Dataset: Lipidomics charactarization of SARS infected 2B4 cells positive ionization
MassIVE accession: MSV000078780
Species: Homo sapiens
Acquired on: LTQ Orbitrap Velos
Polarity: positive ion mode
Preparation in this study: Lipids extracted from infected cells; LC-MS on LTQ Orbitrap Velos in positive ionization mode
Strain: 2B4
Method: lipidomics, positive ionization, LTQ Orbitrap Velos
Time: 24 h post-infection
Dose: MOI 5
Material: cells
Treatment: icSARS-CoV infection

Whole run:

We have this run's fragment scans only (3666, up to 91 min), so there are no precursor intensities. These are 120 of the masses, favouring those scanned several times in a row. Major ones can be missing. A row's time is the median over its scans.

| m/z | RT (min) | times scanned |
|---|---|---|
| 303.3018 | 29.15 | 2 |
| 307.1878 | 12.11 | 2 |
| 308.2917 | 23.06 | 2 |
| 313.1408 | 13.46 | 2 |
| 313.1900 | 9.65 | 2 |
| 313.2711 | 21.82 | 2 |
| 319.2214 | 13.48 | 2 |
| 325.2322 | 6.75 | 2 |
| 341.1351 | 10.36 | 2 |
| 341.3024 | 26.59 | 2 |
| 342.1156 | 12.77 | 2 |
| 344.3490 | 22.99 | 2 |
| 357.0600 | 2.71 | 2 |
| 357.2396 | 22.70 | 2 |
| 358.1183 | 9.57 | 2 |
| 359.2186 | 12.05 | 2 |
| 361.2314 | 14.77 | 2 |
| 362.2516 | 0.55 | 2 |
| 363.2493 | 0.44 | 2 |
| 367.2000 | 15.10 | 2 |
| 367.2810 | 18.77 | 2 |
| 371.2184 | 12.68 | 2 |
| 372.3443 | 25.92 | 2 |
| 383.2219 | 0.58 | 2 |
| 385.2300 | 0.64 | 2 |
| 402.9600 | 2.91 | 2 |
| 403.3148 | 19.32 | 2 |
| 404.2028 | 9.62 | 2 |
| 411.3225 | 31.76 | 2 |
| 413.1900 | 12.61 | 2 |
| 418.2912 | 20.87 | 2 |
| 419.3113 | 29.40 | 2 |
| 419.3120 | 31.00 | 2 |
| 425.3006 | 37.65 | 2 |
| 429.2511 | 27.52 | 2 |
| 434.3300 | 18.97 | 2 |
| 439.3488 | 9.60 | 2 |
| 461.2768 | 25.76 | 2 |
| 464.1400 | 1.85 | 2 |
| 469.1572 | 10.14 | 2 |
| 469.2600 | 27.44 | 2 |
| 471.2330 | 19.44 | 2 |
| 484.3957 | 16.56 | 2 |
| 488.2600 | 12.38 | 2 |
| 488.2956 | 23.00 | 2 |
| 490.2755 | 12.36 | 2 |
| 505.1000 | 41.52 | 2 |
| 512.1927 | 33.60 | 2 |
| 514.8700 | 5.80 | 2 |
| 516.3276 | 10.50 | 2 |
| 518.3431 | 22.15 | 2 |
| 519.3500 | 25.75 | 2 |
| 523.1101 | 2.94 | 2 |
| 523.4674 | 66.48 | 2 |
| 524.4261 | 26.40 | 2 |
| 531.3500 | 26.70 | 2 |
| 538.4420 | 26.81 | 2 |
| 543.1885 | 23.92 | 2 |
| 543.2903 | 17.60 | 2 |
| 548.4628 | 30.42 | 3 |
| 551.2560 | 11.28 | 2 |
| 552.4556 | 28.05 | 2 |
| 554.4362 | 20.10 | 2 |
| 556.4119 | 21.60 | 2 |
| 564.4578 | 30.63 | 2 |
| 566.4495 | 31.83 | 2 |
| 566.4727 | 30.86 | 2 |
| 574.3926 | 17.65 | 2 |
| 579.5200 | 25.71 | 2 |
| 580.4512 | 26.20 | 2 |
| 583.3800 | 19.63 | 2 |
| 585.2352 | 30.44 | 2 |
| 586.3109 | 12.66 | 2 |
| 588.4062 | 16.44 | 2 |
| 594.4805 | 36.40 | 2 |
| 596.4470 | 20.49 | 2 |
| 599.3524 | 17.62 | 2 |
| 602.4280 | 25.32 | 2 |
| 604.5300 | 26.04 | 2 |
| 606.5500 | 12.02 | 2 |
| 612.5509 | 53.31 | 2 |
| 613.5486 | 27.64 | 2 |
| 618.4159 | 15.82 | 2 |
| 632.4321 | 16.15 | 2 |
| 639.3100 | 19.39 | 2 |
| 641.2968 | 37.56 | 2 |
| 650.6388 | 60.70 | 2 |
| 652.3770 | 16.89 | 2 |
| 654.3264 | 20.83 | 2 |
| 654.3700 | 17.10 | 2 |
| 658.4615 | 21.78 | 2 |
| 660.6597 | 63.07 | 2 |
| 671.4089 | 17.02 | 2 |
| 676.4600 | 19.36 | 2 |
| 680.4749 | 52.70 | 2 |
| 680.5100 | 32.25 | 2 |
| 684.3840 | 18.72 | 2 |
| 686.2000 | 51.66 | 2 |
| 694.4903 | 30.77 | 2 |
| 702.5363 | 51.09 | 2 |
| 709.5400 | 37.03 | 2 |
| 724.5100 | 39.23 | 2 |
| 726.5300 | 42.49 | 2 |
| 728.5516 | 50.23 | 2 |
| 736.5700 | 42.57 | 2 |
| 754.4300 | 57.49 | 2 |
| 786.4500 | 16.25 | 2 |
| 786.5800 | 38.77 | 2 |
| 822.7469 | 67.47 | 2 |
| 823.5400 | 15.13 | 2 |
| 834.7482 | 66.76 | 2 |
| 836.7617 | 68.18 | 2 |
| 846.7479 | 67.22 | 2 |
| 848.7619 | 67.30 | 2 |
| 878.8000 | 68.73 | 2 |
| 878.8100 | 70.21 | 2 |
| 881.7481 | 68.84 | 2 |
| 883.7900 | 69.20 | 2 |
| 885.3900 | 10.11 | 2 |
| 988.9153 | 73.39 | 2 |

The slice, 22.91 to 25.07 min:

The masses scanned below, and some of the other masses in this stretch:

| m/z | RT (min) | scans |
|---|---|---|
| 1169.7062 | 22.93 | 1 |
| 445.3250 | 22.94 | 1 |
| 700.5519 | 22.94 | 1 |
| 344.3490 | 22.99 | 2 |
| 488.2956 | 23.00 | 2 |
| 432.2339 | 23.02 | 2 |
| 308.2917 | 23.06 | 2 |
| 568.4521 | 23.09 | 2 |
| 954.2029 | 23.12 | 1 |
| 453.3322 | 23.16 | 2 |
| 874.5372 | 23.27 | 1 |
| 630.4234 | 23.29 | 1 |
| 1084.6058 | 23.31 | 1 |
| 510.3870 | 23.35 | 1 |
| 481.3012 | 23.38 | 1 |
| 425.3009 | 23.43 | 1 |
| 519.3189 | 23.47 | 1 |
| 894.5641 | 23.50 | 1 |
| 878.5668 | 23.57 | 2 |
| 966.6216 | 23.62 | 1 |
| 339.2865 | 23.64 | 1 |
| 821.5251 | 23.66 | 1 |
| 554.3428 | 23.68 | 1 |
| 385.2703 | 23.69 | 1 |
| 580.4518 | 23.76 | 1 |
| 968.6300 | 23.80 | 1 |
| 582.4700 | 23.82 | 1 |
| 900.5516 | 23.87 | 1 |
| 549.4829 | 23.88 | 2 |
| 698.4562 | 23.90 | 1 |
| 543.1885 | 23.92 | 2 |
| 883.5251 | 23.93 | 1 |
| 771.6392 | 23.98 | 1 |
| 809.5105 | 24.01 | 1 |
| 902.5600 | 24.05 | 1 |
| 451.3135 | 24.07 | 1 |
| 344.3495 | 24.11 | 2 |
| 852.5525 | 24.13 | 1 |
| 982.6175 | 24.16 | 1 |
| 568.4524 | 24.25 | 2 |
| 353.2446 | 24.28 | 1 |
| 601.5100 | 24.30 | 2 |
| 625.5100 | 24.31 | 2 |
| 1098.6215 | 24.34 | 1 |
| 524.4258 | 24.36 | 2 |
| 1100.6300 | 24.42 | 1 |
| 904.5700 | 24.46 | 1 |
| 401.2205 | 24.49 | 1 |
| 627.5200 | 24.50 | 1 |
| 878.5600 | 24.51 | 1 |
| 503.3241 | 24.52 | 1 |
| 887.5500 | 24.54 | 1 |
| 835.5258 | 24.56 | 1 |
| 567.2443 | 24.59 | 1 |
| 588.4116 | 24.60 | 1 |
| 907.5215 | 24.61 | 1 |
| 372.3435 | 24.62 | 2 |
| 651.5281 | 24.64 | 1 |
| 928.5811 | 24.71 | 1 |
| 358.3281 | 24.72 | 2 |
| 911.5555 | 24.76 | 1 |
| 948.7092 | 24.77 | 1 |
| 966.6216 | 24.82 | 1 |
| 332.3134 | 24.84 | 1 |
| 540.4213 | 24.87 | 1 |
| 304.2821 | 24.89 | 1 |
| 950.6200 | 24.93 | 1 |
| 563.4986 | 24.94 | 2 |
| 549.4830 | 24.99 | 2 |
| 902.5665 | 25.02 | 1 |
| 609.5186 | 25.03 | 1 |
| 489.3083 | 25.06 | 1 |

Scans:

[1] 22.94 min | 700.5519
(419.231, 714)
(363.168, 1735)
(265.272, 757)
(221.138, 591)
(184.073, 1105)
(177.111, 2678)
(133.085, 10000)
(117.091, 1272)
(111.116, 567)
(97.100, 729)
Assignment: Likely formula C36H74O11 ([M+NH4]+, ion C36H78NO11+). Likely class: Organooxygen compounds.
Possible structures for C36H74O11 [M+NH4]+ (probability):
  CCCCCCCCCCCCCCCCOCCOCCOCCOCCOCCOCCOCCOCCOCCOCCO (50%)
  none of these (50%)
Assigned peaks:
  97.100 = C7H13+
  111.116 = C8H15+
  117.091 = C6H13O2+
  133.085 = C6H13O3+
  177.111 = C8H17O4+
  221.138 = C10H21O5+

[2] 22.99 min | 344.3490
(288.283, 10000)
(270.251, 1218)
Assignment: Ion formula C21H46NO2+; adduct and structure open. This scan alone may not settle the call. Some main peaks are unassigned, so the spectrum may be mixed.

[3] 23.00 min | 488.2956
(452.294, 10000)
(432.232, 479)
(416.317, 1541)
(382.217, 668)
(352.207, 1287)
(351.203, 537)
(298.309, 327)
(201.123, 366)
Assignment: Best ion formula, uncertain: C28H42NO6+. This scan alone may not settle the call. Some main peaks are unassigned, so the spectrum may be mixed.

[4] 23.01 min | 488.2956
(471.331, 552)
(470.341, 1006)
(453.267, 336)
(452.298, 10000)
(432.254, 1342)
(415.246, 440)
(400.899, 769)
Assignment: Best ion formula, uncertain: C28H42NO6+. This scan alone may not settle the call.

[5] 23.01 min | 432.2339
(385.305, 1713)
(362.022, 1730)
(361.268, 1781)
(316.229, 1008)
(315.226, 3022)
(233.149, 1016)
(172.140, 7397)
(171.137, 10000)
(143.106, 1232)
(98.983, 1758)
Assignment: By mass alone: 171.137 C10H19O2+, 143.106 C8H15O2+. No formula scored well. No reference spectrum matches.

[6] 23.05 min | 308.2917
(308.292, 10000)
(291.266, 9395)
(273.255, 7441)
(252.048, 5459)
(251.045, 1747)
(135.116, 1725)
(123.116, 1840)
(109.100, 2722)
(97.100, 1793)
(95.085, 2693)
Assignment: A weak lead: FA 20:2 amide, C20H37NO, [M+H]+.
Assigned peaks:
  95.085 = C7H11+
  97.100 = C7H13+
  109.100 = C8H13+
  123.116 = C9H15+
  135.116 = C10H15+
  273.255 = C20H33+
  291.266 = C20H35O+
  308.292 = C20H38NO+ precursor

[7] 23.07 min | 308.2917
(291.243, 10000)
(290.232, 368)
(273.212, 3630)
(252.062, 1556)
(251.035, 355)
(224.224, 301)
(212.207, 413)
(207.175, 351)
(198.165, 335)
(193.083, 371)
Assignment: Ion formula C20H38NO+; adduct and structure open. This scan alone may not settle the call. Some main peaks are unassigned, so the spectrum may be mixed.

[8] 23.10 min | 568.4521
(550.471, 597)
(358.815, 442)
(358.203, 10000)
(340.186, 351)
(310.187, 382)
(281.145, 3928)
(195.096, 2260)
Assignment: Best ion formula, uncertain: C33H62NO6+. This scan alone may not settle the call. Some main peaks are unassigned, so the spectrum may be mixed.

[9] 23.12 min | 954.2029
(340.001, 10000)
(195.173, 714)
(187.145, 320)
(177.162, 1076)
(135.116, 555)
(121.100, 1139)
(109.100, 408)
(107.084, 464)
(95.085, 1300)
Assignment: By mass alone: 135.116 C10H15+, 121.100 C9H13+, 95.085 C7H11+. No formula scored well. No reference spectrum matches.

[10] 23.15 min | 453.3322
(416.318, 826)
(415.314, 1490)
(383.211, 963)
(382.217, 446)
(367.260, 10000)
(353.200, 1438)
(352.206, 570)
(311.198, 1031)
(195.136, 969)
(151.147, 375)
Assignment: Best ion formula, uncertain: C30H45O3+.
Assigned peaks:
  195.136 = C12H19O2+
  311.198 = C21H27O2+
  367.260 = C25H35O2+

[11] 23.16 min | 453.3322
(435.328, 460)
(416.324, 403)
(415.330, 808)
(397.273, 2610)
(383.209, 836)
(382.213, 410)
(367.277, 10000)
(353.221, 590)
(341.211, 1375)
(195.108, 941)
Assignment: Best ion formula, uncertain: C30H45O3+. This scan alone may not settle the call. Some main peaks are unassigned, so the spectrum may be mixed.

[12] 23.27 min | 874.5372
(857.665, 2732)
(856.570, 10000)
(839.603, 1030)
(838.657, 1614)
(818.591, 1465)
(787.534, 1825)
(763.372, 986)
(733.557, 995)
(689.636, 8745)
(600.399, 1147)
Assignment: Best ion formula, uncertain: C45H81NO13P+. This ion alone may not settle the call. Some main peaks are unassigned, so the spectrum may be mixed.

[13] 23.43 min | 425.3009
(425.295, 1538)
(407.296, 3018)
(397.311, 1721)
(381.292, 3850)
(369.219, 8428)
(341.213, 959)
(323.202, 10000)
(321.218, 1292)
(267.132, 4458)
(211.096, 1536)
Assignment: Ion formula C28H41O3+; adduct and structure open. This scan alone may not settle the call.

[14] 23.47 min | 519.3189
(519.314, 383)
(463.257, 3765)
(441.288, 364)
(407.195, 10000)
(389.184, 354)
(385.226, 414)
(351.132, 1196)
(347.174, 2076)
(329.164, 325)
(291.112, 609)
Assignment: Neutral losses: C4H8 to 463.257. Tentative formulas, best first: C32H43N2O4+ 0.12. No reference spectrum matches.

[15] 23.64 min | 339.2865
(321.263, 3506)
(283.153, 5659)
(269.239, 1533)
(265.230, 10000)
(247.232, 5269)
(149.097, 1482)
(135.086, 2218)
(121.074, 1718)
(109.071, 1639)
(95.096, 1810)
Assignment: Ion formula C21H39O3+; adduct and structure open. This scan alone may not settle the call. Some main peaks are unassigned, so the spectrum may be mixed.

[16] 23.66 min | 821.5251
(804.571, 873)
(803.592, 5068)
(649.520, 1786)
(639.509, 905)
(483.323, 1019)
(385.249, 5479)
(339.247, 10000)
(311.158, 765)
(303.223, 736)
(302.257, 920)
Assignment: Best ion formula, uncertain: C46H78O10P+.

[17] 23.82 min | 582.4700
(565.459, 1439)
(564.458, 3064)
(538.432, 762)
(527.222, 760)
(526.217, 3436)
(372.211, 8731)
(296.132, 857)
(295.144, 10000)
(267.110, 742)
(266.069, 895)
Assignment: Best ion formula, uncertain: C34H64NO6+. This scan alone may not settle the call.

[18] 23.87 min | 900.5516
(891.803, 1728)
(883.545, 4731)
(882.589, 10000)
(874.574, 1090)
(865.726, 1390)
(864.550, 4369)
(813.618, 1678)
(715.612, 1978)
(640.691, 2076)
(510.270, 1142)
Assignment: Best ion formula, uncertain: C47H83NO13P+. This ion alone may not settle the call.

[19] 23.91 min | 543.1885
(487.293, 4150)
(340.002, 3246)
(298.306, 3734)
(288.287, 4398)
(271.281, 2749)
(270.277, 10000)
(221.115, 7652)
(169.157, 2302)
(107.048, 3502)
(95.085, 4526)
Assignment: By mass alone: 169.157 C11H21O+, 107.048 C7H7O+, 95.085 C7H11+. No formula scored well. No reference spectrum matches.

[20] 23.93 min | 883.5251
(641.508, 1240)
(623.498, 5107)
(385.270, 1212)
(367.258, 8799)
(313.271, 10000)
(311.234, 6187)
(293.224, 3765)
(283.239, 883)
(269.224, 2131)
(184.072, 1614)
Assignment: [M+H]+ of PI 38:6, C47H79O13P.
Assigned peaks:
  269.224 = C20H29+
  283.239 = C21H31+
  293.224 = C22H29+
  311.234 = C22H31O+
  313.271 = C19H37O3+
  367.258 = C18H40O5P+

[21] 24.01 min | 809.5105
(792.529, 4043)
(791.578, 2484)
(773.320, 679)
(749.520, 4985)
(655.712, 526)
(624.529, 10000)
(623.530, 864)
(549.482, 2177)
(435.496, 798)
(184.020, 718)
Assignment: A weak lead: PI 32:1, C41H77O13P, [M+H]+.
Assigned peaks:
  549.482 = C35H65O4+

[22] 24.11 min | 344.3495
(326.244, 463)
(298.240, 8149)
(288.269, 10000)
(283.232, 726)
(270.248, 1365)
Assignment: Ion formula C21H46NO2+; adduct and structure open. This scan alone may not settle the call. Some main peaks are unassigned, so the spectrum may be mixed.

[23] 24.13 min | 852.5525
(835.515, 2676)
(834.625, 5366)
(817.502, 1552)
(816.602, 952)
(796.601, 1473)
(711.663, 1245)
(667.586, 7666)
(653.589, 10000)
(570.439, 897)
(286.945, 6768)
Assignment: Best ion formula, uncertain: C43H83NO13P+. This ion alone may not settle the call.

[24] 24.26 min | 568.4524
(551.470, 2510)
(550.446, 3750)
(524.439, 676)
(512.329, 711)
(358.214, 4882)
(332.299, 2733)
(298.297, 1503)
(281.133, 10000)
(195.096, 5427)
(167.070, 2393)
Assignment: Best ion formula, uncertain: C33H62NO6+.

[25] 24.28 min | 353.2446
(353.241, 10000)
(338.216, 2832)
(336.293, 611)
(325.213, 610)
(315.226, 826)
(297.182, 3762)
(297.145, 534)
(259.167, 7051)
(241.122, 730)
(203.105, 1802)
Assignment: Neutral losses: C4H8 to 297.182. No formula scored well. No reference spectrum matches.

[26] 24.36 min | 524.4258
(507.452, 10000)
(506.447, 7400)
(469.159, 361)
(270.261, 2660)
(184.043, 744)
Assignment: Best ion formula, uncertain: C31H58NO5+. This scan alone may not settle the call. Some main peaks are unassigned, so the spectrum may be mixed.

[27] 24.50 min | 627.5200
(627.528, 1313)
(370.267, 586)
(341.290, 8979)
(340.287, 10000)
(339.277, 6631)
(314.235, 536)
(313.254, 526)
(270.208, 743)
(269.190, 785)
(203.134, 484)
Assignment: Best ion formula, uncertain: C41H69O4+. What was isolated is the M+2 isotope of that ion.

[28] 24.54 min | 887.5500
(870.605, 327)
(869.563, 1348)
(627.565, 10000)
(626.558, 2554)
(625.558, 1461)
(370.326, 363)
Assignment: A weak lead: PI 38:5, C47H81O13P, [M+H]+. What was isolated is the M+2 isotope of that ion.

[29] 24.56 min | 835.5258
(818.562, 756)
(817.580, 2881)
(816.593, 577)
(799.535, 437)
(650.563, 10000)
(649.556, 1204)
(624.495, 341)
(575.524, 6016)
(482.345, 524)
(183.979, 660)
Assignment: Best ion formula, uncertain: C48H76NaO10+. This scan alone may not settle the call.

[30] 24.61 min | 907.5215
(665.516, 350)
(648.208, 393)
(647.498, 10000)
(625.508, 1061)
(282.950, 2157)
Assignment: Likely formula C47H81O13P ([M+Na]+, ion C47H81NaO13P+). This scan alone may not settle the call.

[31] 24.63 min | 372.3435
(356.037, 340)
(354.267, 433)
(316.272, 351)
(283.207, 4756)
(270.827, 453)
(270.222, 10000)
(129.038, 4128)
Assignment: Best ion formula, uncertain: C22H46NO3+. This scan alone may not settle the call. Some main peaks are unassigned, so the spectrum may be mixed.

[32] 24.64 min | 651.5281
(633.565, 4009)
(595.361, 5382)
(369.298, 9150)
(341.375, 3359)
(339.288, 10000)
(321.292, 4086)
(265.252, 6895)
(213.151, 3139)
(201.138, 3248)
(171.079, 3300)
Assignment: Best ion formula, uncertain: C43H71O4+. This scan alone may not settle the call.

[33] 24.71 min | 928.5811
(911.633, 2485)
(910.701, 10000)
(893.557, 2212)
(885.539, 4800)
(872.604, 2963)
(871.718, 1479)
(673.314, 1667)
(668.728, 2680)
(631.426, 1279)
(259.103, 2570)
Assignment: Best ion formula, uncertain: C49H87NO13P+. This scan alone may not settle the call.

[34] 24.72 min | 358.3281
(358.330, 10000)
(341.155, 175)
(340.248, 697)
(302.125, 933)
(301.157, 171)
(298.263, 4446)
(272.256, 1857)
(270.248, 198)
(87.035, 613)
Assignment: Best ion formula, uncertain: C21H44NO3+. This scan alone may not settle the call.

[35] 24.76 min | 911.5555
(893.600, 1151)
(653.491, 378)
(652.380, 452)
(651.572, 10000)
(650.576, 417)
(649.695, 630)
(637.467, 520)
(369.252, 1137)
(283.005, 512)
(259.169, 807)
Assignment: Best ion formula, uncertain: C49H84O13P+. This scan alone may not settle the call.

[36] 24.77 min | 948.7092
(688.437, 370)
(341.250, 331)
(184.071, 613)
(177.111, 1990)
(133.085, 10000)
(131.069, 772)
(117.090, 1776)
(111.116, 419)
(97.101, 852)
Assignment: [M+NH4]+ of C48H98O16; a weak lead is CCCCCCCCCCCCCCCCCCOCCOCCOCCOCCOCCOCCOCCOCCOCCOCCOCCOCCOCCOCCOCCO or something close to it.
Assigned peaks:
  97.101 = C7H13+
  111.116 = C8H15+
  117.090 = C6H13O2+
  131.069 = C6H11O3+
  133.085 = C6H13O3+
  177.111 = C8H17O4+

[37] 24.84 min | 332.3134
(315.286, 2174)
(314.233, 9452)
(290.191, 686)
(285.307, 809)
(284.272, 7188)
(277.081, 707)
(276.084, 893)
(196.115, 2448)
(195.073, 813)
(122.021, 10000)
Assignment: Best ion formula, uncertain: C19H42NO3+. This scan alone may not settle the call.

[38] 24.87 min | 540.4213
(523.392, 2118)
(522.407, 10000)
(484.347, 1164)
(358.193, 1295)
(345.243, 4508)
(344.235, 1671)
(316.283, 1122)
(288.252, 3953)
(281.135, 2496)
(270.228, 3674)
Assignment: Best ion formula, uncertain: C31H58NO6+.

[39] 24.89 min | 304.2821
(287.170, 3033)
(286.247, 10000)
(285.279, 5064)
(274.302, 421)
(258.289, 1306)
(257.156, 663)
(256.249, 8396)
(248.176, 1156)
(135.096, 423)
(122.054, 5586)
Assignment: Best ion formula, uncertain: C17H38NO3+.

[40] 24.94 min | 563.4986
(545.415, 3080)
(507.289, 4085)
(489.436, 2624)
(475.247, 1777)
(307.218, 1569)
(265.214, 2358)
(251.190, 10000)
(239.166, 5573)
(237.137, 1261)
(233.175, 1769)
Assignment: Ion formula C36H67O4+; adduct and structure open. This scan alone may not settle the call.

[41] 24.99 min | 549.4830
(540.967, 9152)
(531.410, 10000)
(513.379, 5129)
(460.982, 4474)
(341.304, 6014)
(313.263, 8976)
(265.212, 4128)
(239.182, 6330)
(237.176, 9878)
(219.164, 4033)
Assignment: Ion formula C35H65O4+; adduct and structure open. This scan alone may not settle the call.

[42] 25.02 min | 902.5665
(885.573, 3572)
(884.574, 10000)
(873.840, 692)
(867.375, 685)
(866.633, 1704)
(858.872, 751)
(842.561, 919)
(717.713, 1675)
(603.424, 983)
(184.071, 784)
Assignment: Best ion formula, uncertain: C47H85NO13P+. This ion alone may not settle the call. Some main peaks are unassigned, so the spectrum may be mixed.

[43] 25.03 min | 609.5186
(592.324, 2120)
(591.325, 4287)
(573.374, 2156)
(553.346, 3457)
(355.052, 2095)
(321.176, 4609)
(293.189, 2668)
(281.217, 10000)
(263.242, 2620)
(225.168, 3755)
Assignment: No formula scored well. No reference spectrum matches.

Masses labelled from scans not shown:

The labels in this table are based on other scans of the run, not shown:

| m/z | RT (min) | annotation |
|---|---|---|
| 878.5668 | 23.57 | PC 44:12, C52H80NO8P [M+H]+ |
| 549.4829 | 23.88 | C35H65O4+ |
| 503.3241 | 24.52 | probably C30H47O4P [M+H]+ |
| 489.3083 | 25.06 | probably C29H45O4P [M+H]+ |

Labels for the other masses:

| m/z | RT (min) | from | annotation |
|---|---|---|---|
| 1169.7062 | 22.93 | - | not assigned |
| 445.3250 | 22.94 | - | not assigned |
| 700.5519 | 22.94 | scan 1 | probably C36H74O11 [M+NH4]+ |
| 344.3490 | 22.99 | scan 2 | probably C21H46NO2+ (the spectrum may be mixed) |
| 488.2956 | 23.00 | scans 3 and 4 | tentatively C28H42NO6+ (the spectrum may be mixed) |
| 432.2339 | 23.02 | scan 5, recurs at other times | not assigned (perhaps background, or a peak's tail) |
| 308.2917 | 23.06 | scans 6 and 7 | tentatively FA 20:2 amide, C20H37NO [M+H]+ |
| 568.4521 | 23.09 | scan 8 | tentatively C33H62NO6+ (the spectrum may be mixed) |
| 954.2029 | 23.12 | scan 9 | not assigned |
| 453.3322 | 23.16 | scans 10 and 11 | tentatively C30H45O3+ |
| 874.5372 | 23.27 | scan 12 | tentatively C45H81NO13P+ (the spectrum may be mixed) |
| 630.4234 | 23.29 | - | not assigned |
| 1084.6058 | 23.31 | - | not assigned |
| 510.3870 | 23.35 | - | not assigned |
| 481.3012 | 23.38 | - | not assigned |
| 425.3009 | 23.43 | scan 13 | probably C28H41O3+ |
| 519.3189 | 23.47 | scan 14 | not assigned |
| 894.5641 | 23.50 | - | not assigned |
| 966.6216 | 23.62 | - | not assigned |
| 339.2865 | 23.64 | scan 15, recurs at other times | probably C21H39O3+ (the spectrum may be mixed) (perhaps background, or a peak's tail) |
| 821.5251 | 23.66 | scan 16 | tentatively C46H78O10P+ |
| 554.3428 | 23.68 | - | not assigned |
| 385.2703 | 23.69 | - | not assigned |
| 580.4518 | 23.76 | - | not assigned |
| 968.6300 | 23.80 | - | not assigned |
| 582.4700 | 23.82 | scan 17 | tentatively C34H64NO6+ |
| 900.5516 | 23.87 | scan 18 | tentatively C47H83NO13P+ |
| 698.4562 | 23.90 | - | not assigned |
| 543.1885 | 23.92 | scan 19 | not assigned |
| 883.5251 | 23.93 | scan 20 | PI 38:6, C47H79O13P [M+H]+ |
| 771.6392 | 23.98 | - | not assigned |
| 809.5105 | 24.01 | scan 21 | tentatively PI 32:1, C41H77O13P [M+H]+ |
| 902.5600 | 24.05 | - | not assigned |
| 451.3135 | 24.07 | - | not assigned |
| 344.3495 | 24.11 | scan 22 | probably C21H46NO2+ (the spectrum may be mixed) |
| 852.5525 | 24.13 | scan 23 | tentatively C43H83NO13P+ |
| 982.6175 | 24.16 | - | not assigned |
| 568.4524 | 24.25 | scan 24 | tentatively C33H62NO6+ |
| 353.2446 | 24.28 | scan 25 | not assigned |
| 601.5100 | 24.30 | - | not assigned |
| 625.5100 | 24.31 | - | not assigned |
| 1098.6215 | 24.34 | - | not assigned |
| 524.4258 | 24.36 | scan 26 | tentatively C31H58NO5+ (the spectrum may be mixed) |
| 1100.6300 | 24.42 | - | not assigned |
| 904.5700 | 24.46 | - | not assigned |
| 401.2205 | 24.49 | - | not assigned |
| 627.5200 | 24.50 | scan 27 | perhaps an isotope peak of C41H69O4+ |
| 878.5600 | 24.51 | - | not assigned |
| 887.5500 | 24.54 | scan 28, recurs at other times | perhaps an isotope peak of C47H82O13P+ (perhaps background, or a peak's tail) |
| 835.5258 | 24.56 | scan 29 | tentatively C48H76NaO10+ |
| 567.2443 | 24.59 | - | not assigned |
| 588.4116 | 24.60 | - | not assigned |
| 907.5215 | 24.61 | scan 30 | probably C47H81O13P [M+Na]+ |
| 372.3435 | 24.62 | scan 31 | tentatively C22H46NO3+ (the spectrum may be mixed) |
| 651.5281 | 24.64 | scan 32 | tentatively C43H71O4+ |
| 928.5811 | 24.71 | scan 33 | tentatively C49H87NO13P+ |
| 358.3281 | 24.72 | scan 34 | tentatively C21H44NO3+ |
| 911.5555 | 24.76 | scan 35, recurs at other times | tentatively C49H84O13P+ (perhaps background, or a peak's tail) |
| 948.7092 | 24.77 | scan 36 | tentatively CCCCCCCCCCCCCCCCCCOCCOCCOCCOCCOCCOCCOCCOCCOCCOCCOCCOCCOCCOCCOCCO or an isomer, C48H98O16 [M+NH4]+, usually a lab contaminant |
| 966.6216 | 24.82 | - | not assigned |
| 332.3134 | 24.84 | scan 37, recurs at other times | tentatively C19H42NO3+ (perhaps background, or a peak's tail) |
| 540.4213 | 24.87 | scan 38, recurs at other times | tentatively C31H58NO6+ (perhaps background, or a peak's tail) |
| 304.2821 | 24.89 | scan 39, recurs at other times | tentatively C17H38NO3+ (perhaps background, or a peak's tail) |
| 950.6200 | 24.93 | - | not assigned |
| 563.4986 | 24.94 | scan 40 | probably C36H67O4+ |
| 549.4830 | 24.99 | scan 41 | probably C35H65O4+ |
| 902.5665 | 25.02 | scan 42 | tentatively C47H85NO13P+ (the spectrum may be mixed) |
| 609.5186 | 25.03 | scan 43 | not assigned |